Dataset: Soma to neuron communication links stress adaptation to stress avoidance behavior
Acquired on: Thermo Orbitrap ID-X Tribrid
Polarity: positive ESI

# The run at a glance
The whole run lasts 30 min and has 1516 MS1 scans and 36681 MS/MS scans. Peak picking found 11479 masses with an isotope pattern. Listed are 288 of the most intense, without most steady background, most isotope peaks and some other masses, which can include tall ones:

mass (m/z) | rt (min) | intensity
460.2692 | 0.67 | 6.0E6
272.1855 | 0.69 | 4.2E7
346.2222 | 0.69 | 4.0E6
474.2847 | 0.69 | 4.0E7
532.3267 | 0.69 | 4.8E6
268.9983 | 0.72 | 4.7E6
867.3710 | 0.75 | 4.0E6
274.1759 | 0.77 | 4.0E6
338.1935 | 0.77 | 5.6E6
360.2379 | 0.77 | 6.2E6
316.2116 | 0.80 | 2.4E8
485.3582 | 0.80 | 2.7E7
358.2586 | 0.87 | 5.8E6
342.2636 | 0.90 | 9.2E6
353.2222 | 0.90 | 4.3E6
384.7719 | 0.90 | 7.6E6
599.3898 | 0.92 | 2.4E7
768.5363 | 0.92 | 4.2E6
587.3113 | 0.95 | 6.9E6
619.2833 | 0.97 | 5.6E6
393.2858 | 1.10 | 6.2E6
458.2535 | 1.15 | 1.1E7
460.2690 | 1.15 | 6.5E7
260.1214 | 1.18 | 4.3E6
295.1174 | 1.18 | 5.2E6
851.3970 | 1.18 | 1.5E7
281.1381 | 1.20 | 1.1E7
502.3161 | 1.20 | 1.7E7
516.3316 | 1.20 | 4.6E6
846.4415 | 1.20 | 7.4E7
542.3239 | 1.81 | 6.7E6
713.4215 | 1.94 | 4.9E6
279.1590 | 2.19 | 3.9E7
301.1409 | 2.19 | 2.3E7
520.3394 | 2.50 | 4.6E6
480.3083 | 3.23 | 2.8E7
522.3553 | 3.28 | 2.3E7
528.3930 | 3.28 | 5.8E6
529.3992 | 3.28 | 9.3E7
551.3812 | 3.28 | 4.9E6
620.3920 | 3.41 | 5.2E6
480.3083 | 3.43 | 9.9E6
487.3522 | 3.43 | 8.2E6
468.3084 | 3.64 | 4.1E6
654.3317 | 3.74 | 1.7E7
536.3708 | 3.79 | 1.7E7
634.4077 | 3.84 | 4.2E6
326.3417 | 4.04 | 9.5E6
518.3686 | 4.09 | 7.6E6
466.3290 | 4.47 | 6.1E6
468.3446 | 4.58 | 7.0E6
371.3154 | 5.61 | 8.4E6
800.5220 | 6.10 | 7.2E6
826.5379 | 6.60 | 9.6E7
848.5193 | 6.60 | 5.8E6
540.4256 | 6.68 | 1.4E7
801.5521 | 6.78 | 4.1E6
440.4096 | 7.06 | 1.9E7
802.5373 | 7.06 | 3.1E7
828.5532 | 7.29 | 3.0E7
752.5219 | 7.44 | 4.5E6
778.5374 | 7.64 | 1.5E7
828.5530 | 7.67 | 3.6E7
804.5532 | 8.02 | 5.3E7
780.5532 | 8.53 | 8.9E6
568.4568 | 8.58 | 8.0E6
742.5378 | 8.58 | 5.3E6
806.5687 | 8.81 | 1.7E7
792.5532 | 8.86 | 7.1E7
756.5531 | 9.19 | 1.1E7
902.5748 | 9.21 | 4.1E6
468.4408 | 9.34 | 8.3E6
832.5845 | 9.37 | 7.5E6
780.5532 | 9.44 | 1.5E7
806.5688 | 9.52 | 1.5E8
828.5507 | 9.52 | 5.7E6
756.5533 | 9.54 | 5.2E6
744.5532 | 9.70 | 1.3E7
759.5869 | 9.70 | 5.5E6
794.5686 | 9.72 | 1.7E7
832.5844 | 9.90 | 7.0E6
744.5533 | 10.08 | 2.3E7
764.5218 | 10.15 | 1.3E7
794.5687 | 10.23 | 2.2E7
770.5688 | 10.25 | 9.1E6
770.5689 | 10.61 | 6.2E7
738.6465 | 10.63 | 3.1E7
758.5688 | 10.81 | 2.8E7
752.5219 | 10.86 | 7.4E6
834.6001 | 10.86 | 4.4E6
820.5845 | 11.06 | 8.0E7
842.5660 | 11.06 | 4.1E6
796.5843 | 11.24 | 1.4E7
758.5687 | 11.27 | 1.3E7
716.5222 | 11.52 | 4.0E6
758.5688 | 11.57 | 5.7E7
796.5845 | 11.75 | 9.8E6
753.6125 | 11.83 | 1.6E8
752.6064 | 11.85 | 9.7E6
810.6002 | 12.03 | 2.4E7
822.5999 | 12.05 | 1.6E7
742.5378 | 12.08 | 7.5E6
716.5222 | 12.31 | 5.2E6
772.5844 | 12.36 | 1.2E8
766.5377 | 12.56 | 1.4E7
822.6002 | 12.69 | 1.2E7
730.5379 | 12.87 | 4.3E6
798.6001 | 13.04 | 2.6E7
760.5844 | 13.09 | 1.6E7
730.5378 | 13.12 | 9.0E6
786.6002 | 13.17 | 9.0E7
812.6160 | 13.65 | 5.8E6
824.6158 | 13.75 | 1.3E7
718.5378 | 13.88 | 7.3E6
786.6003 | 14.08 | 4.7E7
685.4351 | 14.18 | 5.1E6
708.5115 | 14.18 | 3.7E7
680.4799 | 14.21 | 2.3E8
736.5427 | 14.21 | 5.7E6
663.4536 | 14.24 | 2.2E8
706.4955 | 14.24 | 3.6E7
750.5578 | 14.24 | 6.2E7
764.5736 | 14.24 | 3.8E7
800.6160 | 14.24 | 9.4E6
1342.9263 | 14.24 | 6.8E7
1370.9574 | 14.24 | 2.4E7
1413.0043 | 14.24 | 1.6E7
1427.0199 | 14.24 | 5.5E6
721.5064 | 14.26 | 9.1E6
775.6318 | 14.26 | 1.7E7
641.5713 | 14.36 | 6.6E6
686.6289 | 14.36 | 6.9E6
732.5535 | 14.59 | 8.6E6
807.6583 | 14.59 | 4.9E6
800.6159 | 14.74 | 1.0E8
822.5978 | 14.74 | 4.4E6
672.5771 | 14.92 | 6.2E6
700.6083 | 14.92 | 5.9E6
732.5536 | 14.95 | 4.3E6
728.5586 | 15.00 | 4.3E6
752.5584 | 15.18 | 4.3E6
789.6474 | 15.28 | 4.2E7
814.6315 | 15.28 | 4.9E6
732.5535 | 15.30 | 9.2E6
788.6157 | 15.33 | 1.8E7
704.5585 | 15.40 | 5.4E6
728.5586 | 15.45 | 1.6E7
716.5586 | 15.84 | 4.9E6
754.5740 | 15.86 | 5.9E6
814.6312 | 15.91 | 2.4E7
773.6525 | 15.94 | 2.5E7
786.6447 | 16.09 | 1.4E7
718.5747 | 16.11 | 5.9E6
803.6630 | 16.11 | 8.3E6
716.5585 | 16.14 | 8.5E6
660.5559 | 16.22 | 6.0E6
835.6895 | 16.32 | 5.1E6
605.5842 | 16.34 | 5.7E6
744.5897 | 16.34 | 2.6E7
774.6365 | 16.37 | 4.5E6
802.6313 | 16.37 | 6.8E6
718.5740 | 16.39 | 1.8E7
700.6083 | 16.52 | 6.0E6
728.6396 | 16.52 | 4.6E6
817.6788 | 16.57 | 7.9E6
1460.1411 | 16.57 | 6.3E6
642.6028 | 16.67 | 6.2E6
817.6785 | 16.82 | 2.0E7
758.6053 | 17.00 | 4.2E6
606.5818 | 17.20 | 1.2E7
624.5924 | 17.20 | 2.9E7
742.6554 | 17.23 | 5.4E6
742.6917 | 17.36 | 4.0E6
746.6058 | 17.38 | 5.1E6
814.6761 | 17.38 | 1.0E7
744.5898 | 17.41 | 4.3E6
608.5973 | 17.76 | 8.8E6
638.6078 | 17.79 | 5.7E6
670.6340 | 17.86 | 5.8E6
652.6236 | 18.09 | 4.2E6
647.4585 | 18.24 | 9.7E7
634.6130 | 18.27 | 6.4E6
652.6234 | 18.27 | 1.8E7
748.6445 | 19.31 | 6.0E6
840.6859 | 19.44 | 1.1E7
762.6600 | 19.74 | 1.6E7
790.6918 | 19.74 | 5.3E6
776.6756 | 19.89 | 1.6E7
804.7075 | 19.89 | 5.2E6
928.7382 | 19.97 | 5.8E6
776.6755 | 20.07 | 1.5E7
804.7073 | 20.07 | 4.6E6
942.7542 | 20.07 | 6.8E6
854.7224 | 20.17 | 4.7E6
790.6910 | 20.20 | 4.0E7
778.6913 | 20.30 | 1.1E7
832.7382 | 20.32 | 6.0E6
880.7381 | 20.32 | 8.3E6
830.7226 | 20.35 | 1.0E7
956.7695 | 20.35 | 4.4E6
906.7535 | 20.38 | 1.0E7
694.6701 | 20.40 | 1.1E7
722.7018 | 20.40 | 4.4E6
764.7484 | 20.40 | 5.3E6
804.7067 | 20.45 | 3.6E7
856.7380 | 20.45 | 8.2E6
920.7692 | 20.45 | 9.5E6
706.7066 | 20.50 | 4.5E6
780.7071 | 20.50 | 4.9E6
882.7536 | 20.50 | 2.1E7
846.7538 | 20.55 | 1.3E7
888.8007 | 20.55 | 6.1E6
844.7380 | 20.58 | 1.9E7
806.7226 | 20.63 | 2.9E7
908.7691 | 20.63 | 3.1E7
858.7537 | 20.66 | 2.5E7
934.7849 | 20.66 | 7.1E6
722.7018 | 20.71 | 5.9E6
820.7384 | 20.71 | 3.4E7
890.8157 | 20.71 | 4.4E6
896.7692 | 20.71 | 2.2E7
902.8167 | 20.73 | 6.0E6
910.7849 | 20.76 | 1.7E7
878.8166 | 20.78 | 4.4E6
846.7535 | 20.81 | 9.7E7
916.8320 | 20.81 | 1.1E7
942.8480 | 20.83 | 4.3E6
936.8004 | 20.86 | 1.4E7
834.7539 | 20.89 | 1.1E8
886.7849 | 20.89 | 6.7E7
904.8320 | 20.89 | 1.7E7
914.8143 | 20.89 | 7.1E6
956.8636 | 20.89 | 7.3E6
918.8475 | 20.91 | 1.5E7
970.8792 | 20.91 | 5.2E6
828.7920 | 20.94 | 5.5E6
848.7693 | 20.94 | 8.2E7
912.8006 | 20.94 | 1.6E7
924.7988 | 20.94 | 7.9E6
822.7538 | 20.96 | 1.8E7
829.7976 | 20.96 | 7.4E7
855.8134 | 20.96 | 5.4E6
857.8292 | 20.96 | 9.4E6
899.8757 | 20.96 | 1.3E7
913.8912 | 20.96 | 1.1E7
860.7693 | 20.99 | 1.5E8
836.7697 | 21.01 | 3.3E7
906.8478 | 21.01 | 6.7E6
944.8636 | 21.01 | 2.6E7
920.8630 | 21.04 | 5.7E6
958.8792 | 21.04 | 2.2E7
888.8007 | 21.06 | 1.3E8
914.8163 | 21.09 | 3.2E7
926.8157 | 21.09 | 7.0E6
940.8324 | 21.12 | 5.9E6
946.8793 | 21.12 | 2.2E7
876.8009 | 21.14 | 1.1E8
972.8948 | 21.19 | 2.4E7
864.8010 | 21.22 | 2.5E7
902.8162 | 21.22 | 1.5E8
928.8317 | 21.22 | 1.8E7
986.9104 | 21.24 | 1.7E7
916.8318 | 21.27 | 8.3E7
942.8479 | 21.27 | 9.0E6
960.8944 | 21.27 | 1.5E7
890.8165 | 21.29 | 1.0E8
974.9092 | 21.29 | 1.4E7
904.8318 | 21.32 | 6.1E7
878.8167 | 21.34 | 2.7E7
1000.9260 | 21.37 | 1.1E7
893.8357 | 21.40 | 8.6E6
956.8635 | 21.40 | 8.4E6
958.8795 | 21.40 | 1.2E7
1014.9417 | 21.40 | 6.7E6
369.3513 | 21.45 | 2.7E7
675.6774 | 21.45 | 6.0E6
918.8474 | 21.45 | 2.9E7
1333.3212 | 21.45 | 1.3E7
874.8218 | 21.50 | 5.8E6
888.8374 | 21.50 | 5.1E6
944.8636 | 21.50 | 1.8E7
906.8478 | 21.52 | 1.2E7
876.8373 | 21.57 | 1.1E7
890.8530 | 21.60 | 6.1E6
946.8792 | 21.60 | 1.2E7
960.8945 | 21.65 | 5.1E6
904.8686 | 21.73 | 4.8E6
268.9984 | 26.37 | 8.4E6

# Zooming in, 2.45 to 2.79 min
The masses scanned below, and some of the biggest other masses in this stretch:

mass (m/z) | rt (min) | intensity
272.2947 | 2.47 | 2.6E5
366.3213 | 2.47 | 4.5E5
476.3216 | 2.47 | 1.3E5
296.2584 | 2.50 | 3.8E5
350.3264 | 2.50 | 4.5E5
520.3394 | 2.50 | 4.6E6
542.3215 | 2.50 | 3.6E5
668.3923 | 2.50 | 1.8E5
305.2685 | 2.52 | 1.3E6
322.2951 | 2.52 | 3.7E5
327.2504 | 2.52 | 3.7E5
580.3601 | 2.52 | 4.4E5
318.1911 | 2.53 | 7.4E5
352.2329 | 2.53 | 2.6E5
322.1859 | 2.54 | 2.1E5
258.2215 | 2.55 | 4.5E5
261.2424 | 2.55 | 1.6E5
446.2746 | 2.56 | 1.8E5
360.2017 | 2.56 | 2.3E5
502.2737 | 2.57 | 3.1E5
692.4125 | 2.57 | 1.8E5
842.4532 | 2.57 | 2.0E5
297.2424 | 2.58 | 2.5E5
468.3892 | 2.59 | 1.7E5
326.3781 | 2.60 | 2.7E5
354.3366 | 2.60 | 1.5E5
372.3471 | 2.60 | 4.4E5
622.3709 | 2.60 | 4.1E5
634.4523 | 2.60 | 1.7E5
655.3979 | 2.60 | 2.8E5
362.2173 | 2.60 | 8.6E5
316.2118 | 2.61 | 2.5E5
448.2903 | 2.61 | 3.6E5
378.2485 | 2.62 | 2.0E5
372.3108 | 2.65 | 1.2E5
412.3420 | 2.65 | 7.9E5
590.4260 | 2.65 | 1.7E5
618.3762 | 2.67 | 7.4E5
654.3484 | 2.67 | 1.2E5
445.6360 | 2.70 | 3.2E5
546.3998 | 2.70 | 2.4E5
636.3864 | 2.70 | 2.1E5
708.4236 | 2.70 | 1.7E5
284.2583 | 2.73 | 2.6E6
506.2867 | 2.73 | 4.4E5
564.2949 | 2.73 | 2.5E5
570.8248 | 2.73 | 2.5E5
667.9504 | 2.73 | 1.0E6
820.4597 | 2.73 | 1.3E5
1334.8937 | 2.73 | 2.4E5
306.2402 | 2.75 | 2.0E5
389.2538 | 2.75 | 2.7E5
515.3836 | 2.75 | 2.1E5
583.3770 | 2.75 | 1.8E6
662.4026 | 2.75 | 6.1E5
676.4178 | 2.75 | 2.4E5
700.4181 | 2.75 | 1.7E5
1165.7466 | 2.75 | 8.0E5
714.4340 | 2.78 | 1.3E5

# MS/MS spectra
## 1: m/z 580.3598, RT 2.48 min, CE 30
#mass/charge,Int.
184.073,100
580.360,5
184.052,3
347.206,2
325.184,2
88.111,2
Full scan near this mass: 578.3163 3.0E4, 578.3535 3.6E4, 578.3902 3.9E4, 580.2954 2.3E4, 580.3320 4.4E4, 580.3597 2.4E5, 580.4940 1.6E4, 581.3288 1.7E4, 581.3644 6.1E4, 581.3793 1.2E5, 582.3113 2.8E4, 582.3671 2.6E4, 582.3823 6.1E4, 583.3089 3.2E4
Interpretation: Tentatively the lipid PC 20:1;O (C28H54NO9P, [M+H]+). This scan alone may not settle the call.
Fragment ions: m/z 184.073 C5H15NO4P+; m/z 580.360 C28H55NO9P+ precursor

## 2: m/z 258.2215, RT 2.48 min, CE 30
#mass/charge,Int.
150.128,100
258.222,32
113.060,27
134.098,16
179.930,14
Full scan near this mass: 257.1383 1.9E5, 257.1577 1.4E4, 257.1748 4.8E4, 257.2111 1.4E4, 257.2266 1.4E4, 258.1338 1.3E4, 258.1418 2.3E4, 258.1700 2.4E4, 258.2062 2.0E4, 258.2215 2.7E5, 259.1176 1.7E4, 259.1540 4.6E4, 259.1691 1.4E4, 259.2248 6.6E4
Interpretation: Ion formula probably C18H28N+.
Fragment ions: m/z 150.128 C10H16N+ loss of C8H12; m/z 258.222 C18H28N+ precursor

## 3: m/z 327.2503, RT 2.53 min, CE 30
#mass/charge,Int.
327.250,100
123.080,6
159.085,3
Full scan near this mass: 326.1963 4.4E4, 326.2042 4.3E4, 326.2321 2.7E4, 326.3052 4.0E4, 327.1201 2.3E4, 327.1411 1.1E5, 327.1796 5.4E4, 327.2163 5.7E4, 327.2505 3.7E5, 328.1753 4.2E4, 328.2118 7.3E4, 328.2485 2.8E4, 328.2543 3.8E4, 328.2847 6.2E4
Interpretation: C17H36NaO4+; most likely C17H36O4 as [M+Na]+. No structure assigned. Class: Organooxygen compounds. This ion alone may not settle the call.
Fragment ions: m/z 123.080 C8H11O+; m/z 327.250 C17H36NaO4+ precursor

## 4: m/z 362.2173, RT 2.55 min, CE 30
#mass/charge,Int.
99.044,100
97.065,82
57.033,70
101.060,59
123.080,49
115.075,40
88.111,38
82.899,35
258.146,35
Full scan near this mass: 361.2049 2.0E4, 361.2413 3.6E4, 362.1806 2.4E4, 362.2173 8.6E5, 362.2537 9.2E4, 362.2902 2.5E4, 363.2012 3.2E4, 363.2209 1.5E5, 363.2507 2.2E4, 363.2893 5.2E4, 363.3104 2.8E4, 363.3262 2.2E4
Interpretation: Ion formula probably C17H32NO7+.
Fragment ions: m/z 57.033 C3H5O+; m/z 97.065 C6H9O+; m/z 99.044 C5H7O2+; m/z 101.060 C5H9O2+; m/z 115.075 C6H11O2+; m/z 123.080 C8H11O+

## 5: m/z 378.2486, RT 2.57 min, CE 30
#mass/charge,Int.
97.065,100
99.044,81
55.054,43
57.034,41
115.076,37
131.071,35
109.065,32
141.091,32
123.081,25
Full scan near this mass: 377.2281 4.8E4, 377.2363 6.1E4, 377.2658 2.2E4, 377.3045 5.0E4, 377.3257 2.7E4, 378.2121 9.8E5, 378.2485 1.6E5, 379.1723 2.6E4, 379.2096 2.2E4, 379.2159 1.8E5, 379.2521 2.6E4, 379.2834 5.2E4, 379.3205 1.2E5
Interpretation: Composition C18H36NO7+; not identified further.
Fragment ions: m/z 55.054 C4H7+; m/z 57.034 C3H5O+; m/z 97.065 C6H9O+; m/z 99.044 C5H7O2+; m/z 109.065 C7H9O+; m/z 115.076 C6H11O2+; m/z 123.081 C8H11O+; m/z 131.071 C6H11O3+; m/z 141.091 C8H13O2+

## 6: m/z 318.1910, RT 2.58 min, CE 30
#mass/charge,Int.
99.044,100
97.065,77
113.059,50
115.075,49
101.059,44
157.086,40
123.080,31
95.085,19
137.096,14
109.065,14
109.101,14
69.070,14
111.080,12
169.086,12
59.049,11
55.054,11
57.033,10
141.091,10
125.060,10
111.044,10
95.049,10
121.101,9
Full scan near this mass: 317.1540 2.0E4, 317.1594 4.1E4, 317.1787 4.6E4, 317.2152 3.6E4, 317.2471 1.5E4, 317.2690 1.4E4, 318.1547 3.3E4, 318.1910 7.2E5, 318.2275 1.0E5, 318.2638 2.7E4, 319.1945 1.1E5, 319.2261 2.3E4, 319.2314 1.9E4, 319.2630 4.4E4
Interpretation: Composition C15H28NO6+; not identified further.
Fragment ions: m/z 55.054 C4H7+; m/z 57.033 C3H5O+; m/z 59.049 C3H7O+; m/z 69.070 C5H9+; m/z 95.049 C6H7O+; m/z 95.085 C7H11+; m/z 97.065 C6H9O+; m/z 99.044 C5H7O2+; m/z 101.059 C5H9O2+; m/z 109.065 C7H9O+; m/z 109.101 C8H13+; m/z 111.044 C6H7O2+; m/z 111.080 C7H11O+; m/z 113.059 C6H9O2+; m/z 115.075 C6H11O2+; m/z 121.101 C9H13+ loss of C6H15NO6; m/z 123.080 C8H11O+ loss of C7H17NO5; m/z 125.060 C7H9O2+ loss of C8H19NO4; m/z 137.096 C9H13O+ loss of C6H15NO5; m/z 141.091 C8H13O2+ loss of C7H15NO4; m/z 157.086 C8H13O3+ loss of C7H15NO3; m/z 169.086 C9H13O3+ loss of C6H15NO3

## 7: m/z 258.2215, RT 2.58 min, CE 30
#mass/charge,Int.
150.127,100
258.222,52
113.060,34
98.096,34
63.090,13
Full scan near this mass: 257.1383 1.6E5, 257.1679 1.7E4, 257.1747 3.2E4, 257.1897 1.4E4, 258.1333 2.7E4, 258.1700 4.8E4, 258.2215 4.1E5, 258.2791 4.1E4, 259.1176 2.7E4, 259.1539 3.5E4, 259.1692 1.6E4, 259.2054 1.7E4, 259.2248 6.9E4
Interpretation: Ion formula probably C18H28N+.
Fragment ions: m/z 98.096 C6H12N+ loss of C12H16; m/z 150.127 C10H16N+ loss of C8H12; m/z 258.222 C18H28N+ precursor

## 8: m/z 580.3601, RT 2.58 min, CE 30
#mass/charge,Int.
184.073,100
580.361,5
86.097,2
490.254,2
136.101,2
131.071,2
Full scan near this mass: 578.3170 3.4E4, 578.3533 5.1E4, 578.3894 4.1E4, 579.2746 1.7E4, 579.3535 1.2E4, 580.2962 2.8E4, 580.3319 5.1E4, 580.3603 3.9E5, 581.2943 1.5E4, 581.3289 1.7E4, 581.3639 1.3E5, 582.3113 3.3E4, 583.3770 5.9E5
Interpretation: Tentatively the lipid PC 20:1;O (C28H54NO9P, [M+H]+). This scan alone may not settle the call.
Fragment ions: m/z 184.073 C5H15NO4P+; m/z 580.361 C28H55NO9P+ precursor

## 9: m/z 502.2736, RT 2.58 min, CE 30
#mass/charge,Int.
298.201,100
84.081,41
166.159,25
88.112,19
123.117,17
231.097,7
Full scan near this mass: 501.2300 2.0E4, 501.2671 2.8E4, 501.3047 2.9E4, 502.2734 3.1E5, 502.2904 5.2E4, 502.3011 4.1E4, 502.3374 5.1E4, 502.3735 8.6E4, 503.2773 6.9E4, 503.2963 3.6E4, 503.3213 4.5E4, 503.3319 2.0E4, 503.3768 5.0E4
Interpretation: By mass alone: 166.159 C11H20N+, 123.117 C9H15+, 88.112 C5H14N+, 84.081 C5H10N+. No formula scored well. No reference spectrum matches.

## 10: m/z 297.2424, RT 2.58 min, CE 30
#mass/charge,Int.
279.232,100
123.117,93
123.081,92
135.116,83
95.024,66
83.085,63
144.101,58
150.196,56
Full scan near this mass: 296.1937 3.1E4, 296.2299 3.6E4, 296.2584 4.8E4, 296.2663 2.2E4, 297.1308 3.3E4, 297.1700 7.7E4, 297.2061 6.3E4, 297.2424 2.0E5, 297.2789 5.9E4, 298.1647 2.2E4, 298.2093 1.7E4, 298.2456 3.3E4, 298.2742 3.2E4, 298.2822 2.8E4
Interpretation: Tentatively the lipid FA 18:2;O (C18H32O3, [M+H]+). The spectrum may be mixed.
Fragment ions: m/z 83.085 C6H11+; m/z 123.081 C8H11O+ loss of C10H22O2; m/z 123.117 C9H15+ loss of C9H18O3; m/z 135.116 C10H15+ loss of C8H18O3; m/z 279.232 C18H31O2+ loss of H2O

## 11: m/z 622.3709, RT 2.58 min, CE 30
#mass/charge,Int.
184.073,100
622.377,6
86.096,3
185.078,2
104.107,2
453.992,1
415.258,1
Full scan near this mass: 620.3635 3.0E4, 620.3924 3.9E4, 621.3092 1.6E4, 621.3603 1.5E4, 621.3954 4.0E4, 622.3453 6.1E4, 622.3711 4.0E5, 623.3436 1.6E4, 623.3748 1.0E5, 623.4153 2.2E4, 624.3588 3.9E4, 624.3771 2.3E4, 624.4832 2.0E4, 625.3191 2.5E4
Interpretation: Composition C30H57NO10P+; not identified further. Class: Glycerophospholipids.
Fragment ions: m/z 184.073 C5H15NO4P+; m/z 622.377 C30H57NO10P+ precursor

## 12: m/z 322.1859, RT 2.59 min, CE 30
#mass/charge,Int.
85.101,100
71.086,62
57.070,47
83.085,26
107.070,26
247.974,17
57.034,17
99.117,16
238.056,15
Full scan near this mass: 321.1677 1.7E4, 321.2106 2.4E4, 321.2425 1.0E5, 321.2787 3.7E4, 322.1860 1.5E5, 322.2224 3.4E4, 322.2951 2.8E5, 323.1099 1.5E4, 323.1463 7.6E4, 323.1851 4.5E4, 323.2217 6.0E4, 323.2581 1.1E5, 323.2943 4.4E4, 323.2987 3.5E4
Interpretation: Ranked ion formulas (unconfirmed): C14H28NO7+ 0.93. If C14H28NO7+: assigned ions: 107.070 C4H11O3+, 99.117 C7H15+, 85.101 C6H13+, 83.085 C6H11+, 71.086 C5H11+, 57.070 C4H9+, 57.034 C3H5O+. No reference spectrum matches. The spectrum may be mixed.

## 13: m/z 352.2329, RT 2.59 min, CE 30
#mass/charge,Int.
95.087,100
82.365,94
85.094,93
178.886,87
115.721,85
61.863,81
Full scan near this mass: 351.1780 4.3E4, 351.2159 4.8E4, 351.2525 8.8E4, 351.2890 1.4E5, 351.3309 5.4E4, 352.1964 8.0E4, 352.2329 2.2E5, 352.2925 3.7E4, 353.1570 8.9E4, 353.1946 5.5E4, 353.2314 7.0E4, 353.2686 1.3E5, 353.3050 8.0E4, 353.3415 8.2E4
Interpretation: Composition C16H34NO7+; not identified further. This ion alone may not settle the call. Some main peaks are unassigned, so the spectrum may be mixed. The spectrum may be mixed.

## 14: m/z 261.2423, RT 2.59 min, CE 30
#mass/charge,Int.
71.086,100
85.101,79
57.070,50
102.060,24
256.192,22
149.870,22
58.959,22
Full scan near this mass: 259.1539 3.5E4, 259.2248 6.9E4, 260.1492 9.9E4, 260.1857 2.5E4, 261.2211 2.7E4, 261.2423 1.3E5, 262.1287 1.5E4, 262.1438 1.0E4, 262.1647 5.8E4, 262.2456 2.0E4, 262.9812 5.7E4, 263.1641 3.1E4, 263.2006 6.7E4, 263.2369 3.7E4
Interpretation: C15H33O3+; most likely C15H32O3 as [M+H]+. No structure assigned.
Fragment ions: m/z 57.070 C4H9+; m/z 71.086 C5H11+ loss of C10H22O3; m/z 85.101 C6H13+ loss of C9H20O3

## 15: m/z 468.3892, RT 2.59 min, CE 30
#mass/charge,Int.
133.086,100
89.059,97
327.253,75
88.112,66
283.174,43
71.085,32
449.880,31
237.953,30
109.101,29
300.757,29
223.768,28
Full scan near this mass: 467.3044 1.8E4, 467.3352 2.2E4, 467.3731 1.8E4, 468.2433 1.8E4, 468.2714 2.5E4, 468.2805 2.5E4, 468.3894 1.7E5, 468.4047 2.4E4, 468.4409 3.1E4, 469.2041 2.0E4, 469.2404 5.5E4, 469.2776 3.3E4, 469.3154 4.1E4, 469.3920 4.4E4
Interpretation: Ion formula probably C24H54NO7+. This scan alone may not settle the call.
Fragment ions: m/z 71.085 C5H11+; m/z 109.101 C8H13+; m/z 283.174 C12H27O7+ loss of C12H27N

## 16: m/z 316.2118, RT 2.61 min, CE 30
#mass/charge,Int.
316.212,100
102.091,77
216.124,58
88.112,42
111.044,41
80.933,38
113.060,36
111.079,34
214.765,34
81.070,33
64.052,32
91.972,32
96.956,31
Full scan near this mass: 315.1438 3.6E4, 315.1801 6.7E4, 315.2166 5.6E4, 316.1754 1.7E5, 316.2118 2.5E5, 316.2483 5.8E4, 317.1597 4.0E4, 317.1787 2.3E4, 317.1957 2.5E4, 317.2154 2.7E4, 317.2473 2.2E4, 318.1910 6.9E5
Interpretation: Composition C16H30NO5+; not identified further. This scan alone may not settle the call. The spectrum may be mixed.

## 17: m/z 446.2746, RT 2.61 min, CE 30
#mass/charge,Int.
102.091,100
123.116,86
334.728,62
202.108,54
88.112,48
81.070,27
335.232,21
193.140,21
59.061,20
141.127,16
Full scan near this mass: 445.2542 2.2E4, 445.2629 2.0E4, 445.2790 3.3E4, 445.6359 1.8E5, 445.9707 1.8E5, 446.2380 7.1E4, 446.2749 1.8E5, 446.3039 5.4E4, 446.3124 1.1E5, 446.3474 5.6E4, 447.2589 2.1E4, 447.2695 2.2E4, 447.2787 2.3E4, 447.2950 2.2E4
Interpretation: By mass alone: 141.127 C9H17O+, 123.116 C9H15+, 102.091 C5H12NO+, 88.112 C5H14N+, 81.070 C6H9+, 59.061 C2H7N2+. No formula scored well. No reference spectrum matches. The spectrum may be mixed.

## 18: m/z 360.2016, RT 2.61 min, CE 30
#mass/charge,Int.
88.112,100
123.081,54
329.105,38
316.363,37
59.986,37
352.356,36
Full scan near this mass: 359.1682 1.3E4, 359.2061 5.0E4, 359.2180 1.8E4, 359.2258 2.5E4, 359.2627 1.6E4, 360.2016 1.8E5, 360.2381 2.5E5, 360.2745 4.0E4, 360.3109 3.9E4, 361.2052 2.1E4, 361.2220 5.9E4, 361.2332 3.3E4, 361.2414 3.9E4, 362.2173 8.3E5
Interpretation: Ion formula probably C17H30NO7+. This ion alone may not settle the call. The spectrum may be mixed.
Fragment ions: m/z 88.112 C5H14N+; m/z 123.081 C8H11O+

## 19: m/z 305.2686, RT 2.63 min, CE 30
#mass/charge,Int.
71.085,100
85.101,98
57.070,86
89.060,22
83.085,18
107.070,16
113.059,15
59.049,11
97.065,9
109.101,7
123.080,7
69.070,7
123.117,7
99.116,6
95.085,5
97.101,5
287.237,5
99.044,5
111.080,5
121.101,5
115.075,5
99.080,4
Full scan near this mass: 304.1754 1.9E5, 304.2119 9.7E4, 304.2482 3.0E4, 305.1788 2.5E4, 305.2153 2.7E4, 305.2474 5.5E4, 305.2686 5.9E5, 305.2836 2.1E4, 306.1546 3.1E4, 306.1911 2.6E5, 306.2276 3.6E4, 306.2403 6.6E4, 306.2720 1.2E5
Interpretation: Elutes with scan 3, and together they fit one molecule, C17H36O4, as [M+Na]+ there and [M+H]+ here. The ion is then C17H37O4+.
Fragment ions: m/z 57.070 C4H9+; m/z 59.049 C3H7O+; m/z 69.070 C5H9+; m/z 71.085 C5H11+; m/z 83.085 C6H11+; m/z 85.101 C6H13+; m/z 95.085 C7H11+; m/z 97.065 C6H9O+; m/z 97.101 C7H13+; m/z 99.044 C5H7O2+; m/z 99.080 C6H11O+; m/z 99.116 C7H15+; m/z 107.070 C4H11O3+ loss of C13H26O; m/z 109.101 C8H13+; m/z 111.080 C7H11O+; m/z 113.059 C6H9O2+; m/z 115.075 C6H11O2+; m/z 121.101 C9H13+; m/z 123.080 C8H11O+; m/z 123.117 C9H15+
Chance of each structure for C17H36O4 [M+H]+: 2-[2-(2-undecoxyethoxy)ethoxy]ethanol, CCCCCCCCCCCOCCOCCOCCO (0.17); 2-[2-[2-(8-methyldecoxy)ethoxy]ethoxy]ethanol, CCC(C)CCCCCCCOCCOCCOCCO (0.13); something else (0.70)

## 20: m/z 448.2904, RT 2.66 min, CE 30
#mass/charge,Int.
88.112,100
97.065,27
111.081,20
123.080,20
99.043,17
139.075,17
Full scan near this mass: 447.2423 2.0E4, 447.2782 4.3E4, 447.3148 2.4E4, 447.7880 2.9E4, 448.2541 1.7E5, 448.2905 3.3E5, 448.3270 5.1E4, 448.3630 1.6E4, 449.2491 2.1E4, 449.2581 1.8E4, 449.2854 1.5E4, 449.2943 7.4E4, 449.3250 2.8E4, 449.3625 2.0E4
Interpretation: Ion formula probably C22H42NO8+.
Fragment ions: m/z 88.112 C5H14N+; m/z 97.065 C6H9O+; m/z 99.043 C5H7O2+; m/z 111.081 C7H11O+; m/z 123.080 C8H11O+; m/z 139.075 C8H11O2+

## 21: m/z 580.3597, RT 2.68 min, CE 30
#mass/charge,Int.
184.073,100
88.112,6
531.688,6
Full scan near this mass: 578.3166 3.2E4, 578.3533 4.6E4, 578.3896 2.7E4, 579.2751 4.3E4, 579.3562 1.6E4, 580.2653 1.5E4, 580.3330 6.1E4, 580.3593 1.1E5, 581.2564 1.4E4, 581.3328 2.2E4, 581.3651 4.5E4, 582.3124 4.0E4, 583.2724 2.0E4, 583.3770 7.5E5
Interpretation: C28H55NO9P+; most likely C28H54NO9P as [M+H]+. No structure assigned. Class: Glycerophospholipids. This scan alone may not settle the call.
Fragment ions: m/z 88.112 C5H14N+; m/z 184.073 C5H15NO4P+

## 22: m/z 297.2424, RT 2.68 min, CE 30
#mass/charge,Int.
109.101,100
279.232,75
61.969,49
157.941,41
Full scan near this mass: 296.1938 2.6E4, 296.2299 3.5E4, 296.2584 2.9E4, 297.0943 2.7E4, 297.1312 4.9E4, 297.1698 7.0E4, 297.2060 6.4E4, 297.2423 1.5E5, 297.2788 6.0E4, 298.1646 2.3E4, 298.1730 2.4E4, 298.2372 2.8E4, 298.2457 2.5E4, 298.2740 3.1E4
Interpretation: C18H33O3+; most likely C18H32O3 as [M+H]+. No structure assigned. The spectrum may be mixed.
Fragment ions: m/z 109.101 C8H13+ loss of C10H20O3; m/z 279.232 C18H31O2+ loss of H2O

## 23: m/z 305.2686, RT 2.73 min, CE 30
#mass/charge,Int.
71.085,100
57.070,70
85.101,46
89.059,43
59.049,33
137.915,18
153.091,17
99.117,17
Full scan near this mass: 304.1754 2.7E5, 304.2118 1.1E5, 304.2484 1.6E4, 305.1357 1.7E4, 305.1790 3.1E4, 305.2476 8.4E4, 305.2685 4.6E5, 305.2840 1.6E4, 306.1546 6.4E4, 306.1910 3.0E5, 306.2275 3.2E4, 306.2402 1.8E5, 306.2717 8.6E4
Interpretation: Elutes with scan 3, and the two masses fit one molecule, C17H36O4, as [M+Na]+ there and [M+H]+ here. The ion is then C17H37O4+.
Fragment ions: m/z 57.070 C4H9+; m/z 59.049 C3H7O+; m/z 71.085 C5H11+; m/z 85.101 C6H13+; m/z 99.117 C7H15+
Chance of each structure for C17H36O4 [M+H]+: 2-[2-(2-undecoxyethoxy)ethoxy]ethanol, CCCCCCCCCCCOCCOCCOCCO (0.17); 2-[2-[2-(8-methyldecoxy)ethoxy]ethoxy]ethanol, CCC(C)CCCCCCCOCCOCCOCCO (0.13); something else (0.70)

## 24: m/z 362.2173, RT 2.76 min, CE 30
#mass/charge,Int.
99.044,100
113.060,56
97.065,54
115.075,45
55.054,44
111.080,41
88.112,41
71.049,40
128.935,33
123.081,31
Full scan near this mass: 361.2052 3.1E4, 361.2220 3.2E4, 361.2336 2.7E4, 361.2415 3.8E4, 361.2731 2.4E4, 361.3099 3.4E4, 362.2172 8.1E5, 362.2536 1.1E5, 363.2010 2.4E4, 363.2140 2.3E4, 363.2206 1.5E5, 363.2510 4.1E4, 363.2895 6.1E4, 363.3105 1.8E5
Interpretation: Composition C17H32NO7+; not identified further.
Fragment ions: m/z 55.054 C4H7+; m/z 71.049 C4H7O+; m/z 97.065 C6H9O+; m/z 99.044 C5H7O2+; m/z 111.080 C7H11O+; m/z 113.060 C6H9O2+; m/z 115.075 C6H11O2+

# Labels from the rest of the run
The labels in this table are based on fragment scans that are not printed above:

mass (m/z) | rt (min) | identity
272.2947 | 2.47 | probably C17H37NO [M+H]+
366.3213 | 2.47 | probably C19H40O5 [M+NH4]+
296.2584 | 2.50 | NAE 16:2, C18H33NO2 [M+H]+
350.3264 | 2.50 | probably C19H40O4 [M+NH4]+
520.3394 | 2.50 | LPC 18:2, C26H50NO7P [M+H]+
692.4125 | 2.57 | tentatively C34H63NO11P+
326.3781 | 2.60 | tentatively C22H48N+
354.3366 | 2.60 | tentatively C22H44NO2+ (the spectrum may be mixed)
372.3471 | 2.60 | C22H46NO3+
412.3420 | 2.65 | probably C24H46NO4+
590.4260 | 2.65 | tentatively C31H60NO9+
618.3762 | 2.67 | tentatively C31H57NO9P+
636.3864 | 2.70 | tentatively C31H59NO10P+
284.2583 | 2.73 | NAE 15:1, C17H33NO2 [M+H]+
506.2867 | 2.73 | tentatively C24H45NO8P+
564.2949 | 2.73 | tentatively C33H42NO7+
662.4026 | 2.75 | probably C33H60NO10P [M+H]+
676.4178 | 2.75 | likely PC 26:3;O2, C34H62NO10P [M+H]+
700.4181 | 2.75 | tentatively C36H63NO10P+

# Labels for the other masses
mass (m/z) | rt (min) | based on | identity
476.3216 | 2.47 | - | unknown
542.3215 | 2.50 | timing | probably [M+Na]+ of the molecule that gives 520.3394 (LPC 18:2)
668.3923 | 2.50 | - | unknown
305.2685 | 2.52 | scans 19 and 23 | probably C17H36O4 [M+H]+
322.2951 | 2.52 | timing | probably [M+NH4]+ of the molecule that gives 305.2685 (C17H36O4)
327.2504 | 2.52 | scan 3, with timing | probably [M+Na]+ of the molecule that gives 305.2685 (C17H36O4)
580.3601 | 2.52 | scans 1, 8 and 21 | tentatively PC 20:1;O, C28H54NO9P [M+H]+
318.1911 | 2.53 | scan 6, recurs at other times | C15H28NO6+ (perhaps background, or a peak's tail)
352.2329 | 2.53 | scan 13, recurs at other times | probably C16H34NO7+ (the spectrum may be mixed) (perhaps background, or a peak's tail)
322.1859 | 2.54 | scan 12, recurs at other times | unknown (perhaps background, or a peak's tail)
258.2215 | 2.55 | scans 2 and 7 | tentatively C18H28N+
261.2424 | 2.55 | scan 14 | probably C15H32O3 [M+H]+
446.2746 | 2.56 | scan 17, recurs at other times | unknown (perhaps background, or a peak's tail)
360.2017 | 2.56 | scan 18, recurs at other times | tentatively C17H30NO7+ (the spectrum may be mixed) (perhaps background, or a peak's tail)
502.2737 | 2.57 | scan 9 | unknown
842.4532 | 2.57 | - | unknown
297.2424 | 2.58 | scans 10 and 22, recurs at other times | tentatively FA 18:2;O, C18H32O3 [M+H]+ (the spectrum may be mixed) (perhaps background, or a peak's tail)
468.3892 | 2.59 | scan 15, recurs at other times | tentatively C24H54NO7+ (perhaps background, or a peak's tail)
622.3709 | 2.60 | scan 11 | C30H57NO10P+
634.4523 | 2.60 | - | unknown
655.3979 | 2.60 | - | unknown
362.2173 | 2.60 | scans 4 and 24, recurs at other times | tentatively C17H32NO7+ (perhaps background, or a peak's tail)
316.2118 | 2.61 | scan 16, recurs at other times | probably C16H30NO5+ (the spectrum may be mixed) (perhaps background, or a peak's tail)
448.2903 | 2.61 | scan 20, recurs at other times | tentatively C22H42NO8+ (perhaps background, or a peak's tail)
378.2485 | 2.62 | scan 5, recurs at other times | C18H36NO7+ (perhaps background, or a peak's tail)
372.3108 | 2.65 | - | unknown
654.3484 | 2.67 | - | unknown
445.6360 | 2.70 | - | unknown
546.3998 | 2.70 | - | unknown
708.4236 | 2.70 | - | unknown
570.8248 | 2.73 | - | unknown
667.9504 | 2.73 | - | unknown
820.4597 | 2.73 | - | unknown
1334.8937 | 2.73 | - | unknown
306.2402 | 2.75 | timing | probably [M+Na]+ of the molecule that gives 284.2583 (NAE 15:1)
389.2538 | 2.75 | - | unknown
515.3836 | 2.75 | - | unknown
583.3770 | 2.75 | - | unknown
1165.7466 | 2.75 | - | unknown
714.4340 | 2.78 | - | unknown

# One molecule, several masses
- At 2.50 min, 2 masses probably come from one molecule, LPC 18:2 (C26H50NO7P): 520.3394 [M+H]+ and 542.3215 [M+Na]+.
- At 2.52 min, 3 masses probably come from one molecule, C17H36O4: 305.2685 [M+H]+, 327.2504 [M+Na]+ and 322.2951 [M+NH4]+.
- At 2.73 min, 2 masses probably come from one molecule, NAE 15:1 (C17H33NO2): 284.2583 [M+H]+ and 306.2402 [M+Na]+.